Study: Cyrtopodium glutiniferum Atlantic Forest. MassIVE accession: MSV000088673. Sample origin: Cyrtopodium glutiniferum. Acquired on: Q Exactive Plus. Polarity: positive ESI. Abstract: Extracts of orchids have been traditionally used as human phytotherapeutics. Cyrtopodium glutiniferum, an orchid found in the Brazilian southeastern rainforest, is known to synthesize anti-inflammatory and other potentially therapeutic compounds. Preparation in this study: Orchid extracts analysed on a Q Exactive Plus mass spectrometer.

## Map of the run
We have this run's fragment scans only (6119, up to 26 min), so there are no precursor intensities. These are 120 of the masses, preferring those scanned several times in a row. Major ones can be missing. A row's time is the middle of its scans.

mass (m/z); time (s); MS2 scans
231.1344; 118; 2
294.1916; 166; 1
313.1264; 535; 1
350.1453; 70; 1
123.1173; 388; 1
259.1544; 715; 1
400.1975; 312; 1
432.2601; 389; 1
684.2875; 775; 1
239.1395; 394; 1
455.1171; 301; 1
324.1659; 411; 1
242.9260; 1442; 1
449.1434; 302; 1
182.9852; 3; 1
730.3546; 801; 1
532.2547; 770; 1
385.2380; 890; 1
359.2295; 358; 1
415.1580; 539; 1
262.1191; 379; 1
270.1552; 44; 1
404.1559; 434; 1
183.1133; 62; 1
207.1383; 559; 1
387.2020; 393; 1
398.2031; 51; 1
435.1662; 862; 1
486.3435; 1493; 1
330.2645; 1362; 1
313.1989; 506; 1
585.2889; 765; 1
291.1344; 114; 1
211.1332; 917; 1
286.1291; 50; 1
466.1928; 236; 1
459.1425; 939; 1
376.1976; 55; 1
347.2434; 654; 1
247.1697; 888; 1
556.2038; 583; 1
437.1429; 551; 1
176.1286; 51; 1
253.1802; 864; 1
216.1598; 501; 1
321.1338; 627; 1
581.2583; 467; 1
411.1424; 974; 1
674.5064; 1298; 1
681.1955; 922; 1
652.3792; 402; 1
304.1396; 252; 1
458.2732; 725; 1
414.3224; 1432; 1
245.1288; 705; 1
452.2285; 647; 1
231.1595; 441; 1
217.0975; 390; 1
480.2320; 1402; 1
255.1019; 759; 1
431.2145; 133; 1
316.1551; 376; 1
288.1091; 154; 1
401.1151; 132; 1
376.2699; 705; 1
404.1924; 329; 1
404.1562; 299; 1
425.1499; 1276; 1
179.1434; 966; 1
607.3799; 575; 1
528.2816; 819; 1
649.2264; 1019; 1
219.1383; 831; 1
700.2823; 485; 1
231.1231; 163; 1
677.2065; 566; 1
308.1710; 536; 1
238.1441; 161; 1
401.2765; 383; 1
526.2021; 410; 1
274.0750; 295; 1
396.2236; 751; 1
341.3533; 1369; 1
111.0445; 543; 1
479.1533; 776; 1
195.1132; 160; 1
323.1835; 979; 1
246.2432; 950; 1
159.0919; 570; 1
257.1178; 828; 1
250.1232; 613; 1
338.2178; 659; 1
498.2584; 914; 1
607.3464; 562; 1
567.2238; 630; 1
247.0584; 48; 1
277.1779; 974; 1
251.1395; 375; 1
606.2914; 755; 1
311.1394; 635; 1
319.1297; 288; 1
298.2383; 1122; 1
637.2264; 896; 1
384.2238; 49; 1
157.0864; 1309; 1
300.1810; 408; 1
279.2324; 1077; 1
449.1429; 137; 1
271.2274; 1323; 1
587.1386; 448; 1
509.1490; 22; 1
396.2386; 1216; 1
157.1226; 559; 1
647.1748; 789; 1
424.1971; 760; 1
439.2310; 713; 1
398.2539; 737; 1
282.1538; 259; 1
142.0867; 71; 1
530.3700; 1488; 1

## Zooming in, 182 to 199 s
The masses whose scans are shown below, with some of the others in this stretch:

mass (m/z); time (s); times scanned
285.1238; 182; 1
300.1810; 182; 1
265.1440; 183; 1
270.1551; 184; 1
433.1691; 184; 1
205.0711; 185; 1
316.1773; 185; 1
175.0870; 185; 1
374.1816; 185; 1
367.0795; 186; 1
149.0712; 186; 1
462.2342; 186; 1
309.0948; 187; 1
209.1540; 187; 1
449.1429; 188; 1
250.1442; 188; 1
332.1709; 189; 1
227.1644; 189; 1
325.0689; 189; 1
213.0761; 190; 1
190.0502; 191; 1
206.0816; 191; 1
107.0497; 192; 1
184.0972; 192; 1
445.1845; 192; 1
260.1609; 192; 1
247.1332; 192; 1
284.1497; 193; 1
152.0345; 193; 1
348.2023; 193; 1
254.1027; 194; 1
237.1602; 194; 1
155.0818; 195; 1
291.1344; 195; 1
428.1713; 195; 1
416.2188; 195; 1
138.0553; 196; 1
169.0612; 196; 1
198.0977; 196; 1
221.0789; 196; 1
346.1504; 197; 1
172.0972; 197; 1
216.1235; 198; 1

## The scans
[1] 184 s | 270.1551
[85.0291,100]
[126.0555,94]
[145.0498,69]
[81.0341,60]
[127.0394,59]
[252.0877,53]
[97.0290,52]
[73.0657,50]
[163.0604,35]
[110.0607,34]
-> The ion is C10H24NO7+. Confidence 0.97.
Annotated peaks: 73.0657 C4H9O+ (loss of C6H15NO6) | 81.0341 C5H5O+ | 85.0291 C4H5O2+ | 97.0290 C5H5O2+ | 127.0394 C6H7O3+ | 145.0498 C6H9O4+

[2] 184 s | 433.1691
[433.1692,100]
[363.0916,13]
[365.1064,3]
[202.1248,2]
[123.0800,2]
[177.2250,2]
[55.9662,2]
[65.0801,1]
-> Best ion formula, uncertain: C17H30NaO11+. Confidence 0.52.
Annotated peaks: 363.0916 C12H20NaO11+ (loss of C5H10) | 365.1064 C12H22NaO11+ (loss of C5H8) | 433.1692 C17H30NaO11+ precursor

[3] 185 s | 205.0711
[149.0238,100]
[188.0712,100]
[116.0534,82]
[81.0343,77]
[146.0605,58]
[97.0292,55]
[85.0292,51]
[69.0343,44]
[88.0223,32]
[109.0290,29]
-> The ion is C8H13O6+. Possibly formed in the source.

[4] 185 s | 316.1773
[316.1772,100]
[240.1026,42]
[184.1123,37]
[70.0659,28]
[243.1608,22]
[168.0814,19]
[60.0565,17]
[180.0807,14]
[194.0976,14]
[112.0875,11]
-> Fragments with one fitting formula: 112.0875 C5H10N3+, 70.0659 C4H8N+. Possible markers: 70.0659 (proline immonium).

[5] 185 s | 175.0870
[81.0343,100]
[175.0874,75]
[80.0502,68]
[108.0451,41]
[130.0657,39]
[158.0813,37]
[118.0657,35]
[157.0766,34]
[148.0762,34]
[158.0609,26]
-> The ion is C10H11N2O+. Confidence 0.94.
Annotated peaks: 80.0502 C5H6N+ (loss of C5H5NO) | 81.0343 C5H5O+ (loss of C5H6N2) | 108.0451 C6H6NO+ (loss of C4H5N) | 118.0657 C8H8N+ (loss of C2H3NO) | 130.0657 C9H8N+ (loss of CH3NO) | 148.0762 C9H10NO+ (loss of HCN) | 157.0766 C10H9N2+ (loss of H2O) | 158.0609 C10H8NO+ (loss of NH3) | 175.0874 C10H11N2O+ precursor

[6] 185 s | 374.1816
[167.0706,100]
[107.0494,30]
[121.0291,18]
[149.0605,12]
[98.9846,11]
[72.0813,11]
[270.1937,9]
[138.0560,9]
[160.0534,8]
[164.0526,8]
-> The ion is C17H28NO8+. Confidence 0.99.
Annotated peaks: 72.0813 C4H10N+ | 107.0494 C7H7O+ | 121.0291 C7H5O2+ | 138.0560 C7H8NO2+ | 149.0605 C9H9O2+ | 167.0706 C9H11O3+

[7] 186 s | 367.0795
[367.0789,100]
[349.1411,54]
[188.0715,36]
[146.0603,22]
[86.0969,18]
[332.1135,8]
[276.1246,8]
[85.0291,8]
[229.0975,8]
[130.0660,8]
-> Fragments with one fitting formula: 130.0660 C9H8N+, 86.0969 C5H12N+, 85.0291 C4H5O2+. Possible markers: 86.0969 (leucine or isoleucine immonium).

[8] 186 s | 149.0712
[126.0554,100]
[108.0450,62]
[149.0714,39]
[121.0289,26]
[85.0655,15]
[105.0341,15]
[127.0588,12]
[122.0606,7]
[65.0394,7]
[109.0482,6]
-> Best ion formula, uncertain: C8H9N2O+.

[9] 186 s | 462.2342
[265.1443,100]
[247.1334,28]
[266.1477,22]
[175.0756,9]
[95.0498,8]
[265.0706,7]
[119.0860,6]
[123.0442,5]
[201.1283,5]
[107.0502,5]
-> Likely formula C21H32O10 ([M+NH4]+, ion C21H36NO10+). Confidence 0.92.
Annotated peaks: 95.0498 C6H7O+ | 107.0502 C7H7O+ | 119.0860 C9H11+ | 123.0442 C7H7O2+ | 175.0756 C11H11O2+ | 201.1283 C14H17O+ | 247.1334 C15H19O3+ | 265.1443 C15H21O4+ (loss of C6H15NO6)
Chance of each structure for C21H32O10 [M+NH4]+: dihydrophaseic acid 4-O-glucoside, CC(C=CC1(O)C2(C)COC1(C)CC(OC1OC(CO)C(O)C(O)C1O)C2)=CC(=O)O 41% | CC1C2(OC3OC(CO)C(O)C(O)C3O)CC34CC(=O)OC3(CC(O)C4C)C1(C)CO2 11% | not listed 48%

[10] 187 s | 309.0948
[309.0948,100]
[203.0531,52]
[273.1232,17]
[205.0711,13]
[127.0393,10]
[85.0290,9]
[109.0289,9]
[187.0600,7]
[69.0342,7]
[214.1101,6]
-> Likely formula C13H18O7 ([M+Na]+, ion C13H18NaO7+). Confidence 0.96.
Annotated peaks: 69.0342 C4H5O+ | 85.0290 C4H5O2+ | 109.0289 C6H5O2+ | 127.0393 C6H7O3+ (loss of C7H11NaO4) | 203.0531 C6H12NaO6+ (loss of C7H6O) | 205.0711 C8H13O6+ (loss of C5H5NaO) | 309.0948 C13H18NaO7+ precursor

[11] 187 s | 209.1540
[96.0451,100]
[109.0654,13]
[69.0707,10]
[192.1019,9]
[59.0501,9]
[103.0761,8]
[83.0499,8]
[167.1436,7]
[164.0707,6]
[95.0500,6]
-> Likely formula C13H20O2 ([M+H]+, ion C13H21O2+). Much of the strong signal is not assigned to this ion.

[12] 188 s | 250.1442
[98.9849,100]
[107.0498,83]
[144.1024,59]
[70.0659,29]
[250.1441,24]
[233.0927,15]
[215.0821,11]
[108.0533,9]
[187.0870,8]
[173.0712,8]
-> Best ion formula, uncertain: C14H20NO3+. Confidence 0.77.
Annotated peaks: 70.0659 C4H8N+ (loss of C10H12O3) | 107.0498 C7H7O+ (loss of C7H13NO2) | 144.1024 C7H14NO2+ (loss of C7H6O) | 250.1441 C14H20NO3+ precursor

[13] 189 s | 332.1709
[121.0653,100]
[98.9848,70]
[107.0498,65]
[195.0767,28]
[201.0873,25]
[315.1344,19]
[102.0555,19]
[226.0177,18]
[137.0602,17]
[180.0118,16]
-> Fragments with one fitting formula: 121.0653 C8H9O+, 107.0498 C7H7O+, 102.0555 C4H8NO2+.

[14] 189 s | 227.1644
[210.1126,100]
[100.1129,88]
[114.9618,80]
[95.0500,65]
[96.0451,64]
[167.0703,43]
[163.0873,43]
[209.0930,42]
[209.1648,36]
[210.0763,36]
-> Likely formula C13H22O3 ([M+H]+, ion C13H23O3+).

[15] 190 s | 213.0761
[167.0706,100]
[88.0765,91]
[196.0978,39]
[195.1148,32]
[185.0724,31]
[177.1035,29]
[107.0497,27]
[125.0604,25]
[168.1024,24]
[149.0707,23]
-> Precursor loses CH2O2 to 167.0706. Fragments with one fitting formula: 125.0604 C7H9O2+, 107.0497 C7H7O+.

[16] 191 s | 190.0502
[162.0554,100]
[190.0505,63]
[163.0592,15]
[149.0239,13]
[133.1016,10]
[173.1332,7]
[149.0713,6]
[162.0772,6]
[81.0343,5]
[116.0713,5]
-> Likely formula C10H7NO3 ([M+H]+, ion C10H8NO3+). Confidence 0.97.
Annotated peaks: 81.0343 C5H5O+ (loss of C5H3NO2) | 149.0239 C8H5O3+ (loss of C2H3N) | 162.0554 C9H8NO2+ (loss of CO) | 190.0505 C10H8NO3+ precursor
Chance of each structure for C10H7NO3 [M+H]+: Kynurenic acid, O=C(O)c1cc(=O)c2ccccc2[nH]1 34% | (8-hydroxyquinolin-2-yl) formate, O=COc1ccc2cccc(O)c2n1 7% | not listed 59%

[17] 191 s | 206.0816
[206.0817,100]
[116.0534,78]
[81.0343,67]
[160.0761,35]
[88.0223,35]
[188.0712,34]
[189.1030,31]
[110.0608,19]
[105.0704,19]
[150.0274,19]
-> The ion is C11H12NO3+. Confidence 0.94.
Annotated peaks: 81.0343 C5H5O+ (loss of C6H7NO2) | 105.0704 C8H9+ (loss of C3H3NO3) | 110.0608 C6H8NO+ (loss of C5H4O2) | 160.0761 C10H10NO+ (loss of CH2O2) | 188.0712 C11H10NO2+ (loss of H2O) | 206.0817 C11H12NO3+ precursor

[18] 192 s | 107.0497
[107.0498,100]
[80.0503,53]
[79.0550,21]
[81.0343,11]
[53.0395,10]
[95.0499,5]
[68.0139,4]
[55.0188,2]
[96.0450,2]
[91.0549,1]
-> The ion is C7H7O+. Possibly formed in the source.

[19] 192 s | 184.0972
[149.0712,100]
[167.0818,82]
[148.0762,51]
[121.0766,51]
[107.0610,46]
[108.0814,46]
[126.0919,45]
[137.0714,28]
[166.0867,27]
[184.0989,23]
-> The ion is C9H14NO3+. Another ion of the same compound would help confirm this. Much of the strong signal is not assigned to this ion.

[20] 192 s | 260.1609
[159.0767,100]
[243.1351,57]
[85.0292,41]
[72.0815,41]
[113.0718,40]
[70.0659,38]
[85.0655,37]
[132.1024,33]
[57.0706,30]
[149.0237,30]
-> Likely formula C11H21N3O4 ([M+H]+, ion C11H22N3O4+). Confidence 0.84.
Annotated peaks: 57.0706 C4H9+ | 70.0659 C4H8N+ (loss of C7H14N2O4) | 72.0815 C4H10N+ (loss of C7H12N2O4) | 85.0292 C4H5O2+ (loss of C7H17N3O2) | 85.0655 C5H9O+ (loss of C6H13N3O3) | 113.0718 C5H9N2O+ (loss of C6H13NO3) | 132.1024 C6H14NO2+ (loss of C5H8N2O2) | 159.0767 C6H11N2O3+ (loss of C5H11NO) | 243.1351 C11H19N2O4+ (loss of NH3)

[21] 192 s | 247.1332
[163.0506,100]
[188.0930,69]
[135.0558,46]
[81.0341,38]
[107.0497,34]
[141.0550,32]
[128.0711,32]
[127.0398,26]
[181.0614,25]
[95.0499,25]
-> Best ion formula, uncertain: C15H19O3+.

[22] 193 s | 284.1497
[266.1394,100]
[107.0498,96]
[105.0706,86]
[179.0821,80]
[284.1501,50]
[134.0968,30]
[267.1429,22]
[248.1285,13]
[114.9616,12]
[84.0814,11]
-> Likely formula C14H21NO5 ([M+H]+, ion C14H22NO5+). Confidence 0.80.
Annotated peaks: 84.0814 C5H10N+ | 105.0706 C8H9+ (loss of C6H13NO5) | 107.0498 C7H7O+ (loss of C7H15NO4) | 134.0968 C9H12N+ (loss of C5H10O5) | 248.1285 C14H18NO3+ (loss of 2 H2O) | 266.1394 C14H20NO4+ (loss of H2O) | 284.1501 C14H22NO5+ precursor

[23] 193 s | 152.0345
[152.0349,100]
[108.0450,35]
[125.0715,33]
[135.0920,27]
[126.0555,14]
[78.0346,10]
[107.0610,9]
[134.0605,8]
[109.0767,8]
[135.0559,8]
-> The ion is C7H6NO3+. Another ion of the same compound would help confirm this.

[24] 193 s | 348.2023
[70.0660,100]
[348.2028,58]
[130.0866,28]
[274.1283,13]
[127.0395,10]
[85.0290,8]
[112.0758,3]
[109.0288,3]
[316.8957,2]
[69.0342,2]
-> Best ion formula, uncertain: C16H30NO7+. Confidence 0.77.
Annotated peaks: 70.0660 C4H8N+ | 85.0290 C4H5O2+ | 127.0395 C6H7O3+ | 130.0866 C6H12NO2+ | 348.2028 C16H30NO7+ precursor

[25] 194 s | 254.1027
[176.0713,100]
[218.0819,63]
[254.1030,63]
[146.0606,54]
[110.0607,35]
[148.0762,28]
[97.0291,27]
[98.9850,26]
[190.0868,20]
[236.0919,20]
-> The ion is C12H16NO5+. Confidence 1.00.
Annotated peaks: 97.0291 C5H5O2+ (loss of C7H11NO3) | 110.0607 C6H8NO+ (loss of C6H8O4) | 146.0606 C9H8NO+ (loss of C3H8O4) | 148.0762 C9H10NO+ (loss of C3H6O4) | 176.0713 C10H10NO2+ (loss of C2H6O3) | 190.0868 C11H12NO2+ (loss of CH2O2 + H2O) | 218.0819 C12H12NO3+ (loss of 2 H2O) | 254.1030 C12H16NO5+ precursor

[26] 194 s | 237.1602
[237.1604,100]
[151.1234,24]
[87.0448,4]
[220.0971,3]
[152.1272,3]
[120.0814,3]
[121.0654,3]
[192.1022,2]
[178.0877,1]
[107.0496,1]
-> The ion is C13H21N2O2+. Confidence 0.98.
Annotated peaks: 87.0448 C4H7O2+ (loss of C9H14N2) | 120.0814 C8H10N+ (loss of C5H11NO2) | 121.0654 C8H9O+ (loss of C5H12N2O) | 151.1234 C9H15N2+ (loss of C4H6O2) | 178.0877 C10H12NO2+ (loss of C3H9N) | 192.1022 C11H14NO2+ (loss of C2H7N) | 237.1604 C13H21N2O2+ precursor

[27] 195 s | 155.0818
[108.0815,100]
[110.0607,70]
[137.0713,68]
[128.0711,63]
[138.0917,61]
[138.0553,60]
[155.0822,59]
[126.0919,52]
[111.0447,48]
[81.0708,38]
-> The ion is C7H11N2O2+. Possibly formed in the source. Confidence 0.99.
Annotated peaks: 81.0708 C6H9+ (loss of CH2N2O2) | 110.0607 C6H8NO+ (loss of CH3NO) | 111.0447 C6H7O2+ (loss of CH4N2) | 128.0711 C6H10NO2+ (loss of HCN) | 137.0713 C7H9N2O+ (loss of H2O) | 138.0553 C7H8NO2+ (loss of NH3) | 155.0822 C7H11N2O2+ precursor

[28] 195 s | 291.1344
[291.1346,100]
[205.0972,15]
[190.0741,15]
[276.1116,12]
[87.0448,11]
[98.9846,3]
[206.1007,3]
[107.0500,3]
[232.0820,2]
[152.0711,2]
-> Likely formula C15H18N2O4 ([M+H]+, ion C15H19N2O4+). Confidence 0.79.
Annotated peaks: 87.0448 C4H7O2+ | 107.0500 C7H7O+ (loss of C8H12N2O3) | 152.0711 C8H10NO2+ (loss of C7H9NO2) | 190.0741 C10H10N2O2+• | 276.1116 C14H16N2O4+• | 291.1346 C15H19N2O4+ precursor

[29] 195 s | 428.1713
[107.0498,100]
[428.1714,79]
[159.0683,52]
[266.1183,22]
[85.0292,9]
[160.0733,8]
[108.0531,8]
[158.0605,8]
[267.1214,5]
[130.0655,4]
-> Likely formula C23H25NO7 ([M+H]+, ion C23H26NO7+). Confidence 0.75.
Annotated peaks: 85.0292 C4H5O2+ | 107.0498 C7H7O+ | 158.0605 C10H8NO+ | 159.0683 C10H9NO+• | 266.1183 C17H16NO2+ (loss of C6H10O5) | 428.1714 C23H26NO7+ precursor

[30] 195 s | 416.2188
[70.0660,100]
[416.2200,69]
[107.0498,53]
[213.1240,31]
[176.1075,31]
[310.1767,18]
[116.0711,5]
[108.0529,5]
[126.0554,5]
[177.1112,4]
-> Likely formula C22H29N3O5 ([M+H]+, ion C22H30N3O5+). Confidence 0.97.
Annotated peaks: 70.0660 C4H8N+ | 107.0498 C7H7O+ | 116.0711 C5H10NO2+ | 126.0554 C6H8NO2+ | 176.1075 C11H14NO+ | 213.1240 C10H17N2O3+ | 416.2200 C22H30N3O5+ precursor
Chance of each structure for C22H29N3O5 [M+H]+: O=C(O)C1CCCN1C(=O)C1CCCN1C(=O)C1CCCN1Cc1ccccc1O (in silico) 9% | O=C(O)C1CCCN1C(=O)C1CCCN1C(=O)C1CCCN1Cc1ccc(O)cc1 (in silico) 3% | not listed 88%

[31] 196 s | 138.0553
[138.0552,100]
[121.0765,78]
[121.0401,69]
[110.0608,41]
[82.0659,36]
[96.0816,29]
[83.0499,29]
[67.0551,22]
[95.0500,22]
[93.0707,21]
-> Best ion formula, uncertain: C7H8NO2+.

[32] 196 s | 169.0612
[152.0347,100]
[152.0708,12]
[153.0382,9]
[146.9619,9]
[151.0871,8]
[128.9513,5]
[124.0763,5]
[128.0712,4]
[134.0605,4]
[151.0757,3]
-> The ion is C7H9N2O3+. Confidence 0.97.
Annotated peaks: 152.0347 C7H6NO3+ (loss of NH3)

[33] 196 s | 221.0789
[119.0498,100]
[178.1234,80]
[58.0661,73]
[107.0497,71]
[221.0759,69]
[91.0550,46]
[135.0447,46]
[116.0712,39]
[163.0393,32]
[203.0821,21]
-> Fragments with one fitting formula: 116.0712 C5H10NO2+, 107.0497 C7H7O+, 91.0550 C7H7+. Possible markers: 91.0550 (benzyl or tropylium).

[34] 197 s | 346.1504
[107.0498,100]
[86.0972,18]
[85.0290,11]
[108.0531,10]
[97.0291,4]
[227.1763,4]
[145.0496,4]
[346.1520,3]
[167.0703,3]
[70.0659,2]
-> Likely formula C15H20O8 ([M+NH4]+, ion C15H24NO8+). Confidence 0.97.
Annotated peaks: 85.0290 C4H5O2+ | 97.0291 C5H5O2+ | 107.0498 C7H7O+ | 346.1520 C15H24NO8+ precursor

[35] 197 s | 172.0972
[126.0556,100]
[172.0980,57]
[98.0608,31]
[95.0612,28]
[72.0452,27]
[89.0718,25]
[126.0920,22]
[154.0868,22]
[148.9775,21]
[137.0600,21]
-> The ion is C8H14NO3+. Confidence 0.99.
Annotated peaks: 72.0452 C3H6NO+ (loss of C5H8O2) | 98.0608 C5H8NO+ (loss of C3H6O2) | 126.0556 C6H8NO2+ (loss of C2H6O) | 126.0920 C7H12NO+ (loss of CH2O2) | 137.0600 C8H9O2+ (loss of H2O + NH3) | 154.0868 C8H12NO2+ (loss of H2O) | 172.0980 C8H14NO3+ precursor

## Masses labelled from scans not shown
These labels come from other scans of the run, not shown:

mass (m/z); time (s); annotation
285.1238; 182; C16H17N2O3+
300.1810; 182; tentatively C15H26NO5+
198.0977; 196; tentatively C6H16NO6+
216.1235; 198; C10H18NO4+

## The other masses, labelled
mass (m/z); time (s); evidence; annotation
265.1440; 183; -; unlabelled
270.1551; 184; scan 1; C10H24NO7+
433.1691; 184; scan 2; tentatively C17H30NaO11+
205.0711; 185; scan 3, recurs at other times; probably C8H13O6+ (perhaps background, or a peak's tail)
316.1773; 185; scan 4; unlabelled
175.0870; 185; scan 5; C10H11N2O+
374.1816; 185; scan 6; C17H28NO8+
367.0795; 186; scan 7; unlabelled
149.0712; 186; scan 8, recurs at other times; tentatively C8H9N2O+ (perhaps background, or a peak's tail)
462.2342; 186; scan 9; probably C21H32O10 [M+NH4]+
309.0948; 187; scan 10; probably C13H18O7 [M+Na]+
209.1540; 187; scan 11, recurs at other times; probably C13H20O2 [M+H]+ (the spectrum may be mixed) (perhaps background, or a peak's tail)
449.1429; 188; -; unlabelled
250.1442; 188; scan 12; tentatively C14H20NO3+
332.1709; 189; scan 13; unlabelled
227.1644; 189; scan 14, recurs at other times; probably C13H22O3 [M+H]+ (perhaps background, or a peak's tail)
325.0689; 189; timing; probably [M+K]+ of the molecule that gives 309.0948 (C13H18O7)
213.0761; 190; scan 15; unlabelled
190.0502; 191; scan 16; probably C10H7NO3 [M+H]+
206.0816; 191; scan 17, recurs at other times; C11H12NO3+ (perhaps background, or a peak's tail)
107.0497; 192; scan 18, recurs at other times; probably C7H7O+ (perhaps background, or a peak's tail)
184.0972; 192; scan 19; probably C9H14NO3+ (the spectrum may be mixed)
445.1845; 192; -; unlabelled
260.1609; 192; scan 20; probably C11H21N3O4 [M+H]+
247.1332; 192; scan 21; tentatively C15H19O3+
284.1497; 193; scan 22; probably C14H21NO5 [M+H]+
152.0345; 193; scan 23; probably C7H6NO3+
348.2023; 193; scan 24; tentatively C16H30NO7+
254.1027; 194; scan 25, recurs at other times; C12H16NO5+ (perhaps background, or a peak's tail)
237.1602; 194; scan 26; C13H21N2O2+
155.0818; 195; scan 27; C7H11N2O2+
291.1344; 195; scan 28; probably C15H18N2O4 [M+H]+
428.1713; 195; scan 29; probably C23H25NO7 [M+H]+
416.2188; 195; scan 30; probably C22H29N3O5 [M+H]+
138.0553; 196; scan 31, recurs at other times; tentatively C7H8NO2+ (perhaps background, or a peak's tail)
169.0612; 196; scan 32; C7H9N2O3+
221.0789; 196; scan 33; unlabelled
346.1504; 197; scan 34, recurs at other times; probably C15H20O8 [M+NH4]+ (perhaps background, or a peak's tail)
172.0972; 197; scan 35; C8H14NO3+

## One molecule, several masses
- At 187 s, 2 masses probably come from one molecule, C13H18O7: 309.0948 [M+Na]+ and 325.0689 [M+K]+.